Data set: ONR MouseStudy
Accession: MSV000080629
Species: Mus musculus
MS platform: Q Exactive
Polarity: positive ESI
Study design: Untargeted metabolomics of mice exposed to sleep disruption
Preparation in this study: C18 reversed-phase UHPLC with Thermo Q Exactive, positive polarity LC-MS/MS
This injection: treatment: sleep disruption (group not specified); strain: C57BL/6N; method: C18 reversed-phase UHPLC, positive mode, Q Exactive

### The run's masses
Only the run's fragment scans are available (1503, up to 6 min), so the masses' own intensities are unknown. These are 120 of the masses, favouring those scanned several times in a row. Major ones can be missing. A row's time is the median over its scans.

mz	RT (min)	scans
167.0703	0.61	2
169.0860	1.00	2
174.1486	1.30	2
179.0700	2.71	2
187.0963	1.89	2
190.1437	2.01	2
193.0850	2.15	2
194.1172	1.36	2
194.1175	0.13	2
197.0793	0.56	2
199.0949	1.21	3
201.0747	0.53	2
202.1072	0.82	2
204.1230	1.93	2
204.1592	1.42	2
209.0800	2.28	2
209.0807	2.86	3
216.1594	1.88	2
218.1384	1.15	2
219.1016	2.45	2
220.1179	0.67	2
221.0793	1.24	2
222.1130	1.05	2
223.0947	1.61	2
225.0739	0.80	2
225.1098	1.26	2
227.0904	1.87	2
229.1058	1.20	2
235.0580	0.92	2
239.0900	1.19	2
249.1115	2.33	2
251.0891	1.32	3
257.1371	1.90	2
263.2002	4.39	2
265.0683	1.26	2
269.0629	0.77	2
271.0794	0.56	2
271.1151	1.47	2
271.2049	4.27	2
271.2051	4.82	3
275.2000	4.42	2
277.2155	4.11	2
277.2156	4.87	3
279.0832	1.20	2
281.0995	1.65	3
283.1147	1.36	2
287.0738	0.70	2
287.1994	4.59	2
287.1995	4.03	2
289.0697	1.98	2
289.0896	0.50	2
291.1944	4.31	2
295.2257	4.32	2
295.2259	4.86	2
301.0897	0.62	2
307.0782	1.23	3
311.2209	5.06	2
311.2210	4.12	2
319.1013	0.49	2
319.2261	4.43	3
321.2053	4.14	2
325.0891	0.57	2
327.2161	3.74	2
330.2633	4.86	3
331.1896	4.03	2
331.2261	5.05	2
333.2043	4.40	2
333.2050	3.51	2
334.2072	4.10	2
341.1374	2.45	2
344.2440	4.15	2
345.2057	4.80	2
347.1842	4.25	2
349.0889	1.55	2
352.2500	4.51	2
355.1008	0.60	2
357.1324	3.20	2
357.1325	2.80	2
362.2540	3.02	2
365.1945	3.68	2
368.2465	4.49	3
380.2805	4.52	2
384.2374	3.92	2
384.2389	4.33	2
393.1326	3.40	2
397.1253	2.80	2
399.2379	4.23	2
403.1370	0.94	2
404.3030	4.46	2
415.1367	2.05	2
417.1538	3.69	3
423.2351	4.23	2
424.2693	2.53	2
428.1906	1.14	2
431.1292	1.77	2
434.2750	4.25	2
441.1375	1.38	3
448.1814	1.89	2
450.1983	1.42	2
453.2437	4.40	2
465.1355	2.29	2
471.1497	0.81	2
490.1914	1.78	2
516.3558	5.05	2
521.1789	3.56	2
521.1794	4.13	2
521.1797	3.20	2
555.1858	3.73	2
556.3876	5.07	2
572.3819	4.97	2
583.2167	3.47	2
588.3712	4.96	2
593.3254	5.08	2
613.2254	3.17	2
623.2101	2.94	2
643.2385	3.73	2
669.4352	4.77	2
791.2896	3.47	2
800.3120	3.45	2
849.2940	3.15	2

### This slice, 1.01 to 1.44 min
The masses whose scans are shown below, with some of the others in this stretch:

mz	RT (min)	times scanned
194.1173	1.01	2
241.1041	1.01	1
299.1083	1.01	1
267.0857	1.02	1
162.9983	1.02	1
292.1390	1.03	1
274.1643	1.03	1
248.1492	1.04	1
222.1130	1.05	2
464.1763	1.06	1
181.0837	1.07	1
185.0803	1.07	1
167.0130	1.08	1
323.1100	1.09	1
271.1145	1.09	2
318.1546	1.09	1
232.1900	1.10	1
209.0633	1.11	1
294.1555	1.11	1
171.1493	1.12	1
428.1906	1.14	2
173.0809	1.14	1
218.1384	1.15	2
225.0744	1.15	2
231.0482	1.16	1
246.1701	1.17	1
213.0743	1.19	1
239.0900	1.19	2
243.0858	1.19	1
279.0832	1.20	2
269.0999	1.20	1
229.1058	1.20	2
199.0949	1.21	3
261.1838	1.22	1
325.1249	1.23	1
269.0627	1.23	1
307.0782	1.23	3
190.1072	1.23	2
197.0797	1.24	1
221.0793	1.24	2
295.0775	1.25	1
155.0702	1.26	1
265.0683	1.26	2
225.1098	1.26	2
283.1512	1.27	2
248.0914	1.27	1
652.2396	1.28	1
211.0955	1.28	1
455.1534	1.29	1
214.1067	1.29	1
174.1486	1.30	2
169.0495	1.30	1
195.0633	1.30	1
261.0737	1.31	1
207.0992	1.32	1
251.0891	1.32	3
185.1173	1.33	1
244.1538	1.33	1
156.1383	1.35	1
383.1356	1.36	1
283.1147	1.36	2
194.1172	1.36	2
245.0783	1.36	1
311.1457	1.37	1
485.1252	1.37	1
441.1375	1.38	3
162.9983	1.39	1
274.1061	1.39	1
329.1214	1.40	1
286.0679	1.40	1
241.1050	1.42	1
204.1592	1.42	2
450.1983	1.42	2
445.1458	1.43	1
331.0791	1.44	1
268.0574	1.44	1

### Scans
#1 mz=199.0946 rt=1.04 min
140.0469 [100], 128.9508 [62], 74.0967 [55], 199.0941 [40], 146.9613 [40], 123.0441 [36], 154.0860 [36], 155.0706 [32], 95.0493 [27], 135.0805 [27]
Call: Ion formula probably C8H16NaO4+. Another ion of the same compound would help confirm this. Much of the strong signal is not assigned to this ion.

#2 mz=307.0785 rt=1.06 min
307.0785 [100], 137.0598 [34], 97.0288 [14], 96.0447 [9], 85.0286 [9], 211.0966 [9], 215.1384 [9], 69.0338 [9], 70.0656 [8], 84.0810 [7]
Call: By mass alone: 97.0288 C5H5O2+, 96.0447 C5H6NO+, 85.0286 C4H5O2+, 84.0810 C5H10N+, 70.0656 C4H8N+. Formula candidates: C11H19N2O4S2+, score 0.10.

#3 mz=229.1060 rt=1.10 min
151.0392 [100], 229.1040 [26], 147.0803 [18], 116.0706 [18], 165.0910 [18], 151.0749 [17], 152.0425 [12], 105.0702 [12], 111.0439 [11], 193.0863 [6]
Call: Ion formula probably C11H17O5+.
Peaks: m/z 193.0863 C11H13O3+ (loss of 2 H2O); m/z 165.0910 C10H13O2+ (loss of CH2O2 + H2O); m/z 151.0749 C9H11O2+ (loss of C2H6O3); m/z 151.0392 C8H7O3+; m/z 147.0803 C10H11O+; m/z 111.0439 C6H7O2+ (loss of C5H10O3); m/z 105.0702 C8H9+ (loss of C3H8O5)

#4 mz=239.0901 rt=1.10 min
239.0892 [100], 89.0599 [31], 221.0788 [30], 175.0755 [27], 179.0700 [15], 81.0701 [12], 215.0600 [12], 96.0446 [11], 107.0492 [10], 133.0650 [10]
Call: Neutral losses: H2O to 221.0788, C2H4O2 to 179.0700, CH2O2 + H2O to 175.0755, C5H8O4 to 107.0492. By mass alone: 89.0599 C4H9O2+, 81.0701 C6H9+.

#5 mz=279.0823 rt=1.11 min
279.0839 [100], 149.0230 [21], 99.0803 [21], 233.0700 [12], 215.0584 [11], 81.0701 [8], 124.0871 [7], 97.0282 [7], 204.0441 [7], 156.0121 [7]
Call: By mass alone: 81.0701 C6H9+.

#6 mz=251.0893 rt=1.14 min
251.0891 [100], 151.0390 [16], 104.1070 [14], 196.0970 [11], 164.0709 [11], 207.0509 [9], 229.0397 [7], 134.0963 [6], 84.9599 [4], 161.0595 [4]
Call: By mass alone: 104.1070 C5H14NO+.

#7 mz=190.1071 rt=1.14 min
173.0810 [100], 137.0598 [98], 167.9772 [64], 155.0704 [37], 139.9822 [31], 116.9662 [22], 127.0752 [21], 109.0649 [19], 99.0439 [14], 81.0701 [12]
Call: Ion C8H16NO4+, likely [M+NH4]+ of C8H12O4; structure open.
Peaks: m/z 173.0810 C8H13O4+ (loss of NH3); m/z 155.0704 C8H11O3+ (loss of H2O + NH3); m/z 137.0598 C8H9O2+ (loss of 2 H2O + NH3); m/z 127.0752 C7H11O2+ (loss of CH5NO2); m/z 109.0649 C7H9O+; m/z 99.0439 C5H7O2+ (loss of C3H9NO2); m/z 81.0701 C6H9+ (loss of C2H7NO4)

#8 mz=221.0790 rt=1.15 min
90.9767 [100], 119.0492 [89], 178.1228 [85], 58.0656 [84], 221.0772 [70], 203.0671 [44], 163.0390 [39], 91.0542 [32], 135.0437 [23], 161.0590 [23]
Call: Ion formula probably C10H14NaO4+. The call may need more than this one scan.

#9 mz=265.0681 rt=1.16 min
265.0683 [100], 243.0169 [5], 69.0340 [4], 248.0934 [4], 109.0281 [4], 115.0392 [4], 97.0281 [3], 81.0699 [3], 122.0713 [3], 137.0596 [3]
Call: Ion formula probably C11H14NaO6+. Another ion of the same compound would help confirm this.

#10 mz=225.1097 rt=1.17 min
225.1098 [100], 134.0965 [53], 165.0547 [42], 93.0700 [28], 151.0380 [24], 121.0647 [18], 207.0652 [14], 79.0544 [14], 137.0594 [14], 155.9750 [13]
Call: Ion formula probably C10H18NaO4+. A better scan would help confirm this.

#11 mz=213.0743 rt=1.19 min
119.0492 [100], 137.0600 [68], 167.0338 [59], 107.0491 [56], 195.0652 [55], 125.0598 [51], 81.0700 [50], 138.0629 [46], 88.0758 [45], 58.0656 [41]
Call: Neutral losses: H2O to 195.0652, C2H6O to 167.0338. By mass alone: 81.0700 C6H9+, 58.0656 C3H8N+.

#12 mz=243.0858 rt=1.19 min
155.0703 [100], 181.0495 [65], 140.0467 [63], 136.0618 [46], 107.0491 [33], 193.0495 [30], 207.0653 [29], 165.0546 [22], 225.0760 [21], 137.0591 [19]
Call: Ion C11H15O6+, likely [M+H]+ of C11H14O6; structure open. Likely class: Organooxygen compounds.
Peaks: m/z 225.0760 C11H13O5+ (loss of H2O); m/z 207.0653 C11H11O4+ (loss of 2 H2O); m/z 193.0495 C10H9O4+; m/z 181.0495 C9H9O4+ (loss of C2H6O2); m/z 165.0546 C9H9O3+ (loss of C2H6O3); m/z 155.0703 C8H11O3+ (loss of C3H4O3); m/z 140.0467 C7H8O3+•; m/z 137.0591 C8H9O2+ (loss of C3H6O4); m/z 107.0491 C7H7O+ (loss of C4H8O5)
Candidates for C11H14O6 [M+H]+, with the chance of each: 2,3-dihydroxy-1-(4-hydroxy-3,5-dimethoxyphenyl)propan-1-one, COc1cc(C(=O)C(O)CO)cc(OC)c1O: 48%; methyl 2-hydroxy-2-(4-hydroxy-3,5-dimethoxyphenyl)acetate, COC(=O)C(O)c1cc(OC)c(O)c(OC)c1: 4%; not listed: 48%

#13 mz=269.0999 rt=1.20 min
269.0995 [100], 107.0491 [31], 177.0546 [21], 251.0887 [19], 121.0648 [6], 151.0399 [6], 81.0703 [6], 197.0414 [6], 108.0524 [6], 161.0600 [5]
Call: Neutral losses: H2O to 251.0887. By mass alone: 81.0703 C6H9+.

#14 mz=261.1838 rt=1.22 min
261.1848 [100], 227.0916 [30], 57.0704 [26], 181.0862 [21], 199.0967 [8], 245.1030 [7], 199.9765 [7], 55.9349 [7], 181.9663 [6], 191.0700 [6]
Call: By mass alone: 57.0704 C4H9+.

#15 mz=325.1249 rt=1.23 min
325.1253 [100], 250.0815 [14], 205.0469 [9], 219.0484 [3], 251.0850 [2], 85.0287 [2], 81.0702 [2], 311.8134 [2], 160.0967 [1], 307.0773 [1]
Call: Ion C14H22NaO7+, likely [M+Na]+ of C14H22O7; structure open.
Peaks: m/z 325.1253 C14H22NaO7+ (precursor); m/z 250.0815 C11H15NaO5+•; m/z 205.0469 C9H10NaO4+ (loss of C5H12O3); m/z 85.0287 C4H5O2+; m/z 81.0702 C6H9+

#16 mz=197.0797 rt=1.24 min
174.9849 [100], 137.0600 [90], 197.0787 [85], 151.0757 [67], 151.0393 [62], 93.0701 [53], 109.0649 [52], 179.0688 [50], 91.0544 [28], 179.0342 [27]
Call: Neutral losses: H2O to 179.0688, CH2O2 to 151.0757, C2H6O to 151.0393, C2H4O2 to 137.0600. By mass alone: 93.0701 C7H9+, 91.0544 C7H7+.

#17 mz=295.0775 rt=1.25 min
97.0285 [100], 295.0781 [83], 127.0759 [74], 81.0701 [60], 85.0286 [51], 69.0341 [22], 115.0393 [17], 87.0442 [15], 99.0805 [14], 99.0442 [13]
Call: By mass alone: 127.0759 C7H11O2+, 115.0393 C5H7O3+, 87.0442 C4H7O2+, 85.0286 C4H5O2+, 81.0701 C6H9+, 69.0341 C4H5O+. Formula candidates: C9H15N2O9+, score 0.32; C10H19N2O4S2+, score 0.16.

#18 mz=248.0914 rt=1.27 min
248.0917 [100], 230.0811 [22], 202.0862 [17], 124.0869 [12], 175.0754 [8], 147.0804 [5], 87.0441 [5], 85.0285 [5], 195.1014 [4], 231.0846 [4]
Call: Ion C13H14NO4+, likely [M+H]+ of C13H13NO4; structure open.
Peaks: m/z 248.0917 C13H14NO4+ (precursor); m/z 230.0811 C13H12NO3+ (loss of H2O); m/z 202.0862 C12H12NO2+ (loss of CH2O2); m/z 175.0754 C11H11O2+ (loss of C2H3NO2); m/z 147.0804 C10H11O+ (loss of C3H3NO3); m/z 87.0441 C4H7O2+ (loss of C9H7NO2); m/z 85.0285 C4H5O2+ (loss of C9H9NO2)

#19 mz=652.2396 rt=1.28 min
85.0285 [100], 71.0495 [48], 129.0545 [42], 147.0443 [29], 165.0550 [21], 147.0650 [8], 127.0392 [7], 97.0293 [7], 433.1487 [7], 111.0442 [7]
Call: Ion formula probably C27H42NO17+.
Peaks: m/z 165.0550 C9H9O3+; m/z 147.0650 C6H11O4+; m/z 147.0443 C9H7O2+; m/z 129.0545 C6H9O3+; m/z 127.0392 C6H7O3+; m/z 111.0442 C6H7O2+; m/z 97.0293 C5H5O2+; m/z 85.0285 C4H5O2+; m/z 71.0495 C4H7O+

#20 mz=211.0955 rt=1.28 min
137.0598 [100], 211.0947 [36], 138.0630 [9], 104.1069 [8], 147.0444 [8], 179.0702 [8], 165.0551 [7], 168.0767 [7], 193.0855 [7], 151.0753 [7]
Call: Ion C11H15O4+, likely [M+H]+ of C11H14O4; structure open.
Peaks: m/z 211.0947 C11H15O4+ (precursor); m/z 193.0855 C11H13O3+ (loss of H2O); m/z 179.0702 C10H11O3+ (loss of CH4O); m/z 165.0551 C9H9O3+ (loss of C2H6O); m/z 151.0753 C9H11O2+ (loss of C2H4O2); m/z 147.0444 C9H7O2+; m/z 137.0598 C8H9O2+ (loss of C3H6O2)

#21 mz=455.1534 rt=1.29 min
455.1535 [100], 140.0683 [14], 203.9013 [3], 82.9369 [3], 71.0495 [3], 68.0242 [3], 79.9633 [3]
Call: Ion formula probably C19H28NaO11+. Another ion of the same compound would help confirm this.

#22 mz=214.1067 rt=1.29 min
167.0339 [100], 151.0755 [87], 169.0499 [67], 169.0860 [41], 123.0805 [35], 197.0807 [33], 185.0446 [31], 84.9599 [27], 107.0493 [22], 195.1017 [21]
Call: Ion C10H16NO4+, likely [M+NH4]+ of C10H12O4; structure open.
Peaks: m/z 197.0807 C10H13O4+ (loss of NH3); m/z 169.0860 C9H13O3+ (loss of CH3NO); m/z 169.0499 C8H9O4+ (loss of C2H7N); m/z 151.0755 C9H11O2+ (loss of CH5NO2); m/z 123.0805 C8H11O+ (loss of C2H5NO3); m/z 107.0493 C7H7O+ (loss of C3H9NO3)

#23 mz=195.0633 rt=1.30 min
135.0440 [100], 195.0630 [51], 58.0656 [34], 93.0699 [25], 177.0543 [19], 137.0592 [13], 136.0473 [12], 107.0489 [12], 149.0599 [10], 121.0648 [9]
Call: Elutes with scan 7, and the two masses fit one molecule, C8H12O4, as [M+NH4]+ there and [M+Na]+ here. That would make the ion C8H12NaO4+.
Peaks: m/z 195.0630 C8H12NaO4+ (precursor); m/z 137.0592 C8H9O2+; m/z 135.0440 C8H7O2+; m/z 121.0648 C8H9O+; m/z 107.0489 C7H7O+; m/z 93.0699 C7H9+ (loss of CH3NaO4)

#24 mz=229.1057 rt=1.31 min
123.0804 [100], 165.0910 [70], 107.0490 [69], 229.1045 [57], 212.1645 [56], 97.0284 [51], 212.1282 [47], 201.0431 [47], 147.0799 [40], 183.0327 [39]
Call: Ion formula probably C11H17O5+.
Peaks: m/z 229.1045 C11H17O5+ (precursor); m/z 165.0910 C10H13O2+ (loss of CH2O2 + H2O); m/z 147.0799 C10H11O+; m/z 123.0804 C8H11O+ (loss of C3H6O4); m/z 107.0490 C7H7O+ (loss of C4H10O4); m/z 97.0284 C5H5O2+ (loss of C6H12O3)

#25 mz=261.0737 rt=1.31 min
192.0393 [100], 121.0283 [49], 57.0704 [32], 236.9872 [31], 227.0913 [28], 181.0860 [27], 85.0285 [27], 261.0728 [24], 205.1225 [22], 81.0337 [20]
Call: Ion C12H14NaO5+, likely [M+Na]+ of C12H14O5; structure open. Another ion of the same compound would help confirm this.
Peaks: m/z 261.0728 C12H14NaO5+ (precursor); m/z 192.0393 C8H9NaO4+•; m/z 181.0860 C10H13O3+ (loss of C2HNaO2); m/z 121.0283 C7H5O2+ (loss of C5H9NaO3); m/z 85.0285 C4H5O2+ (loss of C8H9NaO3); m/z 81.0337 C5H5O+ (loss of C7H9NaO4); m/z 57.0704 C4H9+

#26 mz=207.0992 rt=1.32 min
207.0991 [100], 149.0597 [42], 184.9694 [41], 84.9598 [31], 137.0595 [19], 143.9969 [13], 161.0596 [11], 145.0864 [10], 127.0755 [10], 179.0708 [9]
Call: The ion is C10H16NaO3+. Another ion of the same compound would help confirm this.

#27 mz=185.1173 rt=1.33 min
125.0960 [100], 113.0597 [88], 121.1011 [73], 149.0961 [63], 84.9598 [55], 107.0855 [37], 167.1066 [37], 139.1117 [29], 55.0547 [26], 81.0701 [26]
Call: Ion C10H17O3+, likely [M+H]+ of C10H16O3; structure open.
Peaks: m/z 167.1066 C10H15O2+ (loss of H2O); m/z 149.0961 C10H13O+ (loss of 2 H2O); m/z 139.1117 C9H15O+ (loss of CH2O2); m/z 125.0960 C8H13O+ (loss of C2H4O2); m/z 121.1011 C9H13+ (loss of CH2O2 + H2O); m/z 113.0597 C6H9O2+ (loss of C4H8O); m/z 107.0855 C8H11+ (loss of C2H6O3); m/z 81.0701 C6H9+ (loss of C4H8O3); m/z 55.0547 C4H7+ (loss of C6H10O3)

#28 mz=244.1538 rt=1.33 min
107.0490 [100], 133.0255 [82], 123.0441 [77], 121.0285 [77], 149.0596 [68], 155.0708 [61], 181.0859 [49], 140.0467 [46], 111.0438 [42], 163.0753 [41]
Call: Ion C12H22NO4+, likely [M+NH4]+ of C12H18O4; structure open.
Peaks: m/z 181.0859 C10H13O3+; m/z 163.0753 C10H11O2+; m/z 155.0708 C8H11O3+ (loss of C4H11NO); m/z 149.0596 C9H9O2+; m/z 140.0467 C7H8O3+•; m/z 123.0441 C7H7O2+; m/z 121.0285 C7H5O2+; m/z 111.0438 C6H7O2+ (loss of C6H15NO2); m/z 107.0490 C7H7O+

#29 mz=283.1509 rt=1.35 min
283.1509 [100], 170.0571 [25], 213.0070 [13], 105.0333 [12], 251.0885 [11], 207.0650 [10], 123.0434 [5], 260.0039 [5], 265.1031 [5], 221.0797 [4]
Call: Ion formula probably C13H24NaO5+. The call may need more than this one scan.

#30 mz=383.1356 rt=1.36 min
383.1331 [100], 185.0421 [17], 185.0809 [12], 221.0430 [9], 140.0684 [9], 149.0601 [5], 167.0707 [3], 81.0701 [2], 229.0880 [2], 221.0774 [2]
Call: By mass alone: 81.0701 C6H9+.

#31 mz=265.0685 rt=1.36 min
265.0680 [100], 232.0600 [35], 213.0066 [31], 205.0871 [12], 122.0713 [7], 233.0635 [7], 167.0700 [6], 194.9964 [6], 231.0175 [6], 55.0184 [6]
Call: Comes out with scan 12, and together they fit one molecule, C11H14O6, as [M+H]+ there and [M+Na]+ here. Without that clue: By mass alone: 55.0184 C3H3O+.

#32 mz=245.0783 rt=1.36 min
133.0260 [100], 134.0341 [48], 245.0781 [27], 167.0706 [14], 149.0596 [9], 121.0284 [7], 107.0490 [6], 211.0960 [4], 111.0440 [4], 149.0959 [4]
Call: Ion formula probably C12H14NaO4+.
Peaks: m/z 245.0781 C12H14NaO4+ (precursor); m/z 167.0706 C9H11O3+ (loss of C3H3NaO); m/z 149.0596 C9H9O2+ (loss of C3H5NaO2); m/z 133.0260 C6H6NaO2+ (loss of C6H8O2); m/z 121.0284 C7H5O2+ (loss of C5H9NaO2); m/z 111.0440 C6H7O2+ (loss of C6H7NaO2); m/z 107.0490 C7H7O+ (loss of C5H7NaO3)

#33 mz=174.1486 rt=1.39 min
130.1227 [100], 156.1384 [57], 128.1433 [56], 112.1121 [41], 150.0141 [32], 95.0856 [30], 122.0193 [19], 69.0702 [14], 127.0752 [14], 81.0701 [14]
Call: Ion C9H20NO2+, likely [M+H]+ of C9H19NO2; structure open.
Peaks: m/z 156.1384 C9H18NO+ (loss of H2O); m/z 130.1227 C7H16NO+ (loss of C2H4O); m/z 128.1433 C8H18N+ (loss of CH2O2); m/z 112.1121 C7H14N+ (loss of C2H6O2); m/z 95.0856 C7H11+; m/z 81.0701 C6H9+; m/z 69.0702 C5H9+ (loss of C4H11NO2)

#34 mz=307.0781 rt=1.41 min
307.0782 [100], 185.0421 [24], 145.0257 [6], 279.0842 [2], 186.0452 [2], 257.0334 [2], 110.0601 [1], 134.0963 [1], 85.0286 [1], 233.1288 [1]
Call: Ion C13H16NaO7+, likely [M+Na]+ of C13H16O7; structure open. Likely class: Organooxygen compounds.
Peaks: m/z 307.0782 C13H16NaO7+ (precursor); m/z 279.0842 C12H16NaO6+ (loss of CO); m/z 185.0421 C6H10NaO5+ (loss of C7H6O2); m/z 145.0257 C7H6NaO2+ (loss of C6H10O5)
Candidates for C13H16O7 [M+Na]+, with the chance of each: Benzoyl-beta-D-glucoside, O=C(OC1OC(CO)C(O)C(O)C1O)c1ccccc1: 28%; Helicin, O=Cc1ccccc1OC1OC(CO)C(O)C(O)C1O: 21%; Helicid, O=Cc1ccc(OC2OC(CO)C(O)C(O)C2O)cc1: 4%; not listed: 47%

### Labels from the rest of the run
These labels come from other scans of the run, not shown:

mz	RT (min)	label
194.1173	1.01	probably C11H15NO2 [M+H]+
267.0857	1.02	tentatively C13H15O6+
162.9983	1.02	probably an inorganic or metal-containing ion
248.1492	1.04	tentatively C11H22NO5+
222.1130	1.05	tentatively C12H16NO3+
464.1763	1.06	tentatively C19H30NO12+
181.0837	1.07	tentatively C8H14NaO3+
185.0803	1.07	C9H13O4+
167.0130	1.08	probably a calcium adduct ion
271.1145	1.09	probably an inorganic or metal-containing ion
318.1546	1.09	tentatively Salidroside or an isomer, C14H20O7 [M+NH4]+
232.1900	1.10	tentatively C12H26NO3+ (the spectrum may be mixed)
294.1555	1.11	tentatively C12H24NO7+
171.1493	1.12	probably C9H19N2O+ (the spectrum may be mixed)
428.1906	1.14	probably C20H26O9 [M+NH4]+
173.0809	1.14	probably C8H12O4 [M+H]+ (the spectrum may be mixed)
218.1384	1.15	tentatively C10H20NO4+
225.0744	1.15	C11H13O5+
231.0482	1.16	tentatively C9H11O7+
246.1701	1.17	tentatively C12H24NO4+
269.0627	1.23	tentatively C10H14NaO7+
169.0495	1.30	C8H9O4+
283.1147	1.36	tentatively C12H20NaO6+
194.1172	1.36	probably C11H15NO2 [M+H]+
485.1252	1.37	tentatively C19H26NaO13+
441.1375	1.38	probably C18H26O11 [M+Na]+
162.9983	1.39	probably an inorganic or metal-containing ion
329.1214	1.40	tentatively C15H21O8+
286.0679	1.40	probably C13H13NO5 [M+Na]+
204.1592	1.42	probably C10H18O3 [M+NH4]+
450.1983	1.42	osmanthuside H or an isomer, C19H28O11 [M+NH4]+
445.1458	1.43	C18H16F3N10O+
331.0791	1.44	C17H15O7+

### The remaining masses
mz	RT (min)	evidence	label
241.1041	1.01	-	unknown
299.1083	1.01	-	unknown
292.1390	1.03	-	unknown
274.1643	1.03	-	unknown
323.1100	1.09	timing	probably [M+Na]+ of the molecule that gives 318.1546 (tentatively Salidroside or an isomer)
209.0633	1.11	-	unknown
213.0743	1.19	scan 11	unknown
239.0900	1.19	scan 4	unknown
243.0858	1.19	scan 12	probably C11H14O6 [M+H]+
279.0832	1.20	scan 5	unknown
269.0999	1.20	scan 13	unknown
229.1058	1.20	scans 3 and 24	tentatively C11H17O5+
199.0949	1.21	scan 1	tentatively C8H16NaO4+ (the spectrum may be mixed)
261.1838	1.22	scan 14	unknown
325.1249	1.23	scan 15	probably C14H22O7 [M+Na]+
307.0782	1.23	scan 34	probably C13H16O7 [M+Na]+
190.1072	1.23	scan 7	probably C8H12O4 [M+NH4]+
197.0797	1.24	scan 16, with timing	probably [M+H]+ of the molecule that gives 214.1067 (C10H12O4)
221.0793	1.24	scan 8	tentatively C10H14NaO4+
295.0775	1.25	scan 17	unknown
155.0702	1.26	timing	probably [M+H-H2O]+ of the molecule that gives 190.1072 (C8H12O4)
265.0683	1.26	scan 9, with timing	probably [M+Na]+ of the molecule that gives 243.0858 (C11H14O6)
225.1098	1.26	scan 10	tentatively C10H18NaO4+
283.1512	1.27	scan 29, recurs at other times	tentatively C13H24NaO5+ (perhaps background, or a peak's tail)
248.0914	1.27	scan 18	probably C13H13NO4 [M+H]+
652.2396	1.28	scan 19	tentatively C27H42NO17+
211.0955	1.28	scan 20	probably C11H14O4 [M+H]+
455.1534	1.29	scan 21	tentatively C19H28NaO11+
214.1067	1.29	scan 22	probably C10H12O4 [M+NH4]+
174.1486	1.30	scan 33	probably C9H19NO2 [M+H]+
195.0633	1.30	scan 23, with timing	probably [M+Na]+ of the molecule that gives 190.1072 (C8H12O4)
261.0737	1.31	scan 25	probably C12H14O5 [M+Na]+
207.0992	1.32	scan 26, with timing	probably [M+Na]+ of the molecule that gives 185.1173 (C10H16O3)
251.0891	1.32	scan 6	unknown
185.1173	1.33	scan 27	probably C10H16O3 [M+H]+
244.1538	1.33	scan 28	probably C12H18O4 [M+NH4]+
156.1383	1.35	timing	probably [M+H-H2O]+ of the molecule that gives 174.1486 (C9H19NO2)
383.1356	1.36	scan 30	unknown
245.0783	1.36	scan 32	tentatively C12H14NaO4+
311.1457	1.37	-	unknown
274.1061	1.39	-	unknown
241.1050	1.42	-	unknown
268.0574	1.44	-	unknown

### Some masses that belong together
- At 1.09 min, 2 masses probably come from one molecule, tentatively Salidroside or an isomer (C14H20O7): 318.1546 [M+NH4]+ and 323.1100 [M+Na]+.
- At 1.19 min, 2 masses probably come from one molecule, C11H14O6: 243.0858 [M+H]+ and 265.0683 [M+Na]+.
- At 1.23 min, 3 masses probably come from one molecule, C8H12O4: 190.1072 [M+NH4]+, 195.0633 [M+Na]+ and 155.0702 [M+H-H2O]+.
- At 1.29 min, 2 masses probably come from one molecule, C10H12O4: 214.1067 [M+NH4]+ and 197.0797 [M+H]+.
- At 1.30 min, 2 masses probably come from one molecule, C9H19NO2: 174.1486 [M+H]+ and 156.1383 [M+H-H2O]+.
- At 1.33 min, 2 masses probably come from one molecule, C10H16O3: 185.1173 [M+H]+ and 207.0992 [M+Na]+.